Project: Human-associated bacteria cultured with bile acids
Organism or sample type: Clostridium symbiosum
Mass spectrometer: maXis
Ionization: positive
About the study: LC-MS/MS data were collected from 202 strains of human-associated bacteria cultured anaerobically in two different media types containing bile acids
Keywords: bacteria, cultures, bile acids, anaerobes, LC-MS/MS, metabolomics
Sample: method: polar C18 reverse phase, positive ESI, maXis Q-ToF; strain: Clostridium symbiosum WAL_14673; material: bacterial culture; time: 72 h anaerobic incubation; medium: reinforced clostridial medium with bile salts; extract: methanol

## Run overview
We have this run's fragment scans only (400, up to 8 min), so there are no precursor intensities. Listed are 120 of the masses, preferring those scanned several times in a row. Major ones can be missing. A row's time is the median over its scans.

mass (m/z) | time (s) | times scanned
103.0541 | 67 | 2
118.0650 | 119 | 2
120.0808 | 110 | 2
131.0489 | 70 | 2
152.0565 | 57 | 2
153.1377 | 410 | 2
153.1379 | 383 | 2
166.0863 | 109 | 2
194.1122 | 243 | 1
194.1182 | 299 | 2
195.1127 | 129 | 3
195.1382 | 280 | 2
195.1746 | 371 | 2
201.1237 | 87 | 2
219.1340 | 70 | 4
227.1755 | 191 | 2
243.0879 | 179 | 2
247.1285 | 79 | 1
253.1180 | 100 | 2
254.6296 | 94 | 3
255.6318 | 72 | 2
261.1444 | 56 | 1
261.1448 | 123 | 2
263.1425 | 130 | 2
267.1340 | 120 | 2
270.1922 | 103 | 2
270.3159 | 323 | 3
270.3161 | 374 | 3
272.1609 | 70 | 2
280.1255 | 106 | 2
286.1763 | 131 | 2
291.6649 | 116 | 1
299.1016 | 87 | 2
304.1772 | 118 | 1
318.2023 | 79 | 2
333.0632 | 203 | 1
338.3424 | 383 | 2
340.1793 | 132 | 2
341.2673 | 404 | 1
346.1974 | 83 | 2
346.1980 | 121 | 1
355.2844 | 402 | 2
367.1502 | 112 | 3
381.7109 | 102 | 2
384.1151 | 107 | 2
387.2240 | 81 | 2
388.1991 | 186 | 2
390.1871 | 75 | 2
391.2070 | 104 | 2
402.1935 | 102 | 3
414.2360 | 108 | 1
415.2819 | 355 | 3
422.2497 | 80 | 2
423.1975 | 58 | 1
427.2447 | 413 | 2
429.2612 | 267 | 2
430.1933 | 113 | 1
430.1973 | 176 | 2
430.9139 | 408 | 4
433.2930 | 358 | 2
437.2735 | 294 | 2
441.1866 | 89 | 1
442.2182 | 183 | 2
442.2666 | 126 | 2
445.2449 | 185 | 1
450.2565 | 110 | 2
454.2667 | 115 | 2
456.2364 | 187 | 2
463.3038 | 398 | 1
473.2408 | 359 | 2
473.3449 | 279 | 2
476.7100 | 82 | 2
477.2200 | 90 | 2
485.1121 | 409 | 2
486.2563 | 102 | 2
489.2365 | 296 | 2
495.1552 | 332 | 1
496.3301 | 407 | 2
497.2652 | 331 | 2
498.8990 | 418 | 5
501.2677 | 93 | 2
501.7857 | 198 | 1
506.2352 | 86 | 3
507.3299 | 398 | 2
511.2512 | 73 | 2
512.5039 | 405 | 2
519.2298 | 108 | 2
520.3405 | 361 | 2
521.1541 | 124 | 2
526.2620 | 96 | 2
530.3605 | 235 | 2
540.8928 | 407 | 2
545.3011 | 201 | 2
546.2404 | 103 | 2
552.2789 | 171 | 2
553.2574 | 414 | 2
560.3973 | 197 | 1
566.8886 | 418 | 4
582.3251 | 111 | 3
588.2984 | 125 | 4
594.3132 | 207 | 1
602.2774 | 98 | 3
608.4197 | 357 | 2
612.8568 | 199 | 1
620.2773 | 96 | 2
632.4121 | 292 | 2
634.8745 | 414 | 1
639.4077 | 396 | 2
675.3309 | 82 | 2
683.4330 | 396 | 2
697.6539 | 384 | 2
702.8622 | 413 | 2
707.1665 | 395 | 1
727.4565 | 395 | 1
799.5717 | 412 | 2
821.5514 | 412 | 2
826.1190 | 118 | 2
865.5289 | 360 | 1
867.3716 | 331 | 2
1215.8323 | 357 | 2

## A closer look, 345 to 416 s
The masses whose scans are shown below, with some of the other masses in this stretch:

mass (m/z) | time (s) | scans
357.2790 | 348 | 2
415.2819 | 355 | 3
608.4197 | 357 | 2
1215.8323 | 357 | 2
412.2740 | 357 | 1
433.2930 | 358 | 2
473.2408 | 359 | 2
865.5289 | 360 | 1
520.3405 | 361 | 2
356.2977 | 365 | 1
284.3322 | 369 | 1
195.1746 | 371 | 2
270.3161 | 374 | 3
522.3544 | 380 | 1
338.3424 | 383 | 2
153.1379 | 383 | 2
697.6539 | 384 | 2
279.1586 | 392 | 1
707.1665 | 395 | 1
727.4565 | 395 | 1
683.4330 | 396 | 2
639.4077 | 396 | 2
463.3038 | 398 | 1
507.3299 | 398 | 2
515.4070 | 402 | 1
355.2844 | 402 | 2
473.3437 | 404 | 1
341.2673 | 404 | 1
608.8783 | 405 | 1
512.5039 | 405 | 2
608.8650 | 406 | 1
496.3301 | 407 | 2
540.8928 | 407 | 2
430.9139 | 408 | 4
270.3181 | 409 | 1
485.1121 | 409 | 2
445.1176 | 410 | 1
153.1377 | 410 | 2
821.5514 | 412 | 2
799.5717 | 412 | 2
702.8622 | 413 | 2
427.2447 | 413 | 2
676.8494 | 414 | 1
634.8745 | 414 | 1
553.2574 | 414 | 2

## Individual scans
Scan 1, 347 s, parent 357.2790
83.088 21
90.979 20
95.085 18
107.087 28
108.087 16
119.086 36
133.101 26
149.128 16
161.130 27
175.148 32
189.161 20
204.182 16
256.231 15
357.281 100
Ion formula probably C24H37O2+. Much of the strong signal is not assigned to this ion.

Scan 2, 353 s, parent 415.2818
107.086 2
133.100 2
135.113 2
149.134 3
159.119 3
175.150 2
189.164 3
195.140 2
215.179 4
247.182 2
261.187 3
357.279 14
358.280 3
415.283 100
C24H40NaO4+; most likely C24H40O4 as [M+Na]+. No structure assigned. Confidence 0.74. Class: Steroids and steroid derivatives.
Annotated peaks: 107.086 = C8H11+; 133.100 = C10H13+; 189.164 = C14H21+; 215.179 = C16H23+; 357.279 = C24H37O2+; 415.283 = precursor
Structure candidates for C24H40O4 [M+Na]+, most likely first: Hyodeoxycholic acid, CC(CCC(=O)O)C1CCC2C3CC(O)C4CC(O)CCC4(C)C3CCC12C (0.28); Deoxycholic acid, CC(CCC(=O)O)C1CCC2C3CCC4CC(O)CCC4(C)C3CC(O)C12C (0.09); ChenoDeoxyCholic acid, CC(CCC(=O)O)C1CCC2C3C(O)CC4CC(O)CCC4(C)C3CCC12C (0.05); CC(CCC(=O)O)C1CCC2C3CCC4CC(O)CCC4(C)C3C(O)CC12C (0.04); 1beta,3alpha-Dihydroxy-5beta-cholan-24-oic Acid, CC(CCC(=O)O)C1CCC2C3CCC4CC(O)CC(O)C4(C)C3CCC12C (0.03); other (0.51)

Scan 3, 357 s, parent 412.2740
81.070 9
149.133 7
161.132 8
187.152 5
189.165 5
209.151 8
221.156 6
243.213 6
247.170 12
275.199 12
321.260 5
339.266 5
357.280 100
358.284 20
By mass alone: 161.132 C12H17+, 149.133 C11H17+, 81.070 C6H9+.

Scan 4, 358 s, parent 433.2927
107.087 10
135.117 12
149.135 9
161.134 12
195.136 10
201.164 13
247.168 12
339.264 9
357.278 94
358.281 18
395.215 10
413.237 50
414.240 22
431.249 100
Ion formula C24H42NaO5+; adduct and structure open. This ion alone may not settle the call.

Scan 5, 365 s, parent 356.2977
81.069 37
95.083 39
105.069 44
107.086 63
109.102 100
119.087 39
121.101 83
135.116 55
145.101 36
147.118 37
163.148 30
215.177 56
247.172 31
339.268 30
By mass alone: 145.101 C11H13+, 135.116 C10H15+, 121.101 C9H13+, 109.102 C8H13+, 107.086 C8H11+, 81.069 C6H9+. Formula candidates: C21H42NOS+ 0.29.

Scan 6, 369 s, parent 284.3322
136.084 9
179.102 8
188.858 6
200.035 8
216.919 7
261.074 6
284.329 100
Ion formula probably C19H42N+. A better scan would help confirm this.

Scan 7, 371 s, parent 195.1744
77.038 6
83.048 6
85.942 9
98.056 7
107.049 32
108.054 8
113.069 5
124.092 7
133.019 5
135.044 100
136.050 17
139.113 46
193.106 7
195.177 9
Ion formula C13H23O+; adduct and structure open. A better scan would help confirm this. Much of the strong signal is not assigned to this ion.

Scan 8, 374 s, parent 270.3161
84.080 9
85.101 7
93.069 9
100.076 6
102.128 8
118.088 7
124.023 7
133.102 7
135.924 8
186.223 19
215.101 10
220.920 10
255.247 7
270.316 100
Ion formula probably C18H40N+.

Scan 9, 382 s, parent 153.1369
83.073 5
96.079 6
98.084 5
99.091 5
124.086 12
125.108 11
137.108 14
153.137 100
Ion formula probably C9H17N2+. Confidence 0.77.
Annotated peaks: 99.091 = C5H11N2+ (loss of C4H6); 125.108 = C7H13N2+ (loss of C2H4); 137.108 = C8H13N2+ (loss of CH4); 153.137 = precursor

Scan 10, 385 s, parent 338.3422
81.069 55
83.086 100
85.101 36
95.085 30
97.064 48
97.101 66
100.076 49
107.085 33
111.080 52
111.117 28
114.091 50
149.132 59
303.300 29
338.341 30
C22H44NO+; most likely C22H43NO as [M+H]+. No structure assigned. Confidence 0.96. Class: Fatty Acyls.
Annotated peaks: 81.069 = C6H9+; 83.086 = C6H11+; 85.101 = C6H13+; 95.085 = C7H11+; 97.064 = C6H9O+; 97.101 = C7H13+; 100.076 = C5H10NO+; 107.085 = C8H11+; 111.080 = C7H11O+; 111.117 = C8H15+; 114.091 = C6H12NO+; 149.132 = C11H17+; 338.341 = precursor

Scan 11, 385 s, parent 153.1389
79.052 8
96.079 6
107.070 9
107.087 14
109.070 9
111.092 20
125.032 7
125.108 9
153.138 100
Ion formula C9H17N2+; adduct and structure open.

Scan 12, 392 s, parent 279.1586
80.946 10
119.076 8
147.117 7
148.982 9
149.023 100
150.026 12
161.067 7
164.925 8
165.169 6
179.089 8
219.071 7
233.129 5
C16H23O4+; most likely C16H22O4 as [M+H]+. No structure assigned. Confidence 0.86. Class: Benzene and substituted derivatives.
Annotated peaks: 147.117 = C11H15+; 149.023 = C8H5O3+

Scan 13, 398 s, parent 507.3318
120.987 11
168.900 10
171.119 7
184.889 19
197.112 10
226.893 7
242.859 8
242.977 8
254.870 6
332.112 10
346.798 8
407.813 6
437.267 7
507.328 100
Ion formula probably C29H47O7+. A better scan would help confirm this.

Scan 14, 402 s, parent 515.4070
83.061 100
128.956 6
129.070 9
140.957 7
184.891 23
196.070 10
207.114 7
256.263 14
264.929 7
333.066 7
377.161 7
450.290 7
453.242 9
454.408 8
By mass alone: 129.070 C10H9+, 83.061 C4H7N2+.

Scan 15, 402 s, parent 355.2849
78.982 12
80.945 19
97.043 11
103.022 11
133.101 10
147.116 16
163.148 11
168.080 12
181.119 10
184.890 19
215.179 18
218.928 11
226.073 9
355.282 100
Ion formula probably C21H39O4+. A better scan would help confirm this.

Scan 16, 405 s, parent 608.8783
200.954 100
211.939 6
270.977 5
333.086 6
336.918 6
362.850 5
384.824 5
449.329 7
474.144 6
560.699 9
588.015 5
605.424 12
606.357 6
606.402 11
Reads as inorganic or metal-containing ion. A better scan would help confirm this. Confidence 0.78.

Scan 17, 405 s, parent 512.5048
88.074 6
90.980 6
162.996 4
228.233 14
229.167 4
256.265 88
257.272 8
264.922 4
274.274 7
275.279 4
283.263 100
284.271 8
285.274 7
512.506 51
Ion formula C32H66NO3+; adduct and structure open. A better scan would help confirm this. Confidence 0.95.
Annotated peaks: 228.233 = C14H30NO+; 274.274 = C16H36NO2+; 283.263 = C18H35O2+; 512.506 = precursor

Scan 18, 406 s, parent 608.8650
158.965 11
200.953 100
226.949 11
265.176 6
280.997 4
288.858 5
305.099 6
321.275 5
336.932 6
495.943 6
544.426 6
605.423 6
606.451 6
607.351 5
Reads as inorganic or metal-containing ion. A better scan would help confirm this. Confidence 0.76.

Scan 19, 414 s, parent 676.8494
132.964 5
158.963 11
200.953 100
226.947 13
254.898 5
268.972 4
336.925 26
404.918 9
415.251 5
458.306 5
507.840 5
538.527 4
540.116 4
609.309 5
Reads as inorganic or metal-containing ion. A better scan would help confirm this. Confidence 0.70.

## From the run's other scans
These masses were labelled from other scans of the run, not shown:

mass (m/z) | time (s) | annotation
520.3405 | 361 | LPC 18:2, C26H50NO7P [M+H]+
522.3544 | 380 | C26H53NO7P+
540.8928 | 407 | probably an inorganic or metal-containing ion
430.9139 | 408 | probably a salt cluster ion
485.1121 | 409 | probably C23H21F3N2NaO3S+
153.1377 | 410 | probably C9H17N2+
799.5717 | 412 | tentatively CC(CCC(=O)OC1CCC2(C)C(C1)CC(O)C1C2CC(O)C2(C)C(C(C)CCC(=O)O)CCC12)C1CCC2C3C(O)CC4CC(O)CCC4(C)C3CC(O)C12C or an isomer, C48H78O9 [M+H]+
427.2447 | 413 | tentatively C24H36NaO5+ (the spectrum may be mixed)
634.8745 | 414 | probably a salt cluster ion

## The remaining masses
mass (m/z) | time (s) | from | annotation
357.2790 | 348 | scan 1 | tentatively C24H37O2+ (the spectrum may be mixed)
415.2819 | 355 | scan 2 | probably C24H40O4 [M+Na]+
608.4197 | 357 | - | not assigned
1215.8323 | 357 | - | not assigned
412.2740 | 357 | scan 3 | not assigned
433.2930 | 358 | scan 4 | probably C24H42NaO5+
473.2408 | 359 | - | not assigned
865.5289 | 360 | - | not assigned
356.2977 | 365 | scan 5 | not assigned
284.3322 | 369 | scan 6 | tentatively C19H42N+
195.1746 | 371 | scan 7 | probably C13H23O+ (the spectrum may be mixed)
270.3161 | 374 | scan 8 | tentatively C18H40N+
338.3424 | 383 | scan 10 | probably C22H43NO [M+H]+
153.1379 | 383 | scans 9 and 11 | tentatively C9H17N2+
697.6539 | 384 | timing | probably [2M+Na]+ of the molecule that gives 338.3424 (C22H43NO)
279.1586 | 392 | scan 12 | probably C16H22O4 [M+H]+
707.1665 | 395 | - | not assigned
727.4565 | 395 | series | probably an ethoxylated polymer, one of a series with steps of C2H4O
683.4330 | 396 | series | probably an ethoxylated polymer, one of a series with steps of C2H4O
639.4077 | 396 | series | probably an ethoxylated polymer, one of a series with steps of C2H4O
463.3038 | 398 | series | probably an ethoxylated polymer, one of a series with steps of C2H4O
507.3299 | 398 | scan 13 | tentatively C29H47O7+, in a PEG-type series, so probably a contaminant
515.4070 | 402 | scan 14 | not assigned
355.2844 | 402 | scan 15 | tentatively C21H39O4+
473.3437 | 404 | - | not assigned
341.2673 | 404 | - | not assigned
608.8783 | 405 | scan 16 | probably an inorganic or metal-containing ion
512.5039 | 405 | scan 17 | probably C32H66NO3+
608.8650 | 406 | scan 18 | probably an inorganic or metal-containing ion
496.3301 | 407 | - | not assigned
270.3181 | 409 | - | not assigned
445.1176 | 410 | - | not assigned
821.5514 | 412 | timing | probably [M+Na]+ of the molecule that gives 799.5717 (C48H78O9)
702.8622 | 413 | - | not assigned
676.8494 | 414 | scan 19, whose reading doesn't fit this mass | not assigned
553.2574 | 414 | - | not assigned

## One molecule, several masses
- At 383 s, 2 masses probably come from one molecule, C22H43NO: 338.3424 [M+H]+ and 697.6539 [2M+Na]+.
- At 412 s, 2 masses probably come from one molecule, tentatively CC(CCC(=O)OC1CCC2(C)C(C1)CC(O)C1C2CC(O)C2(C)C(C(C)CCC(=O)O)CCC12)C1CCC2C3C(O)CC4CC(O)CCC4(C)C3CC(O)C12C or an isomer (C48H78O9): 799.5717 [M+H]+ and 821.5514 [M+Na]+.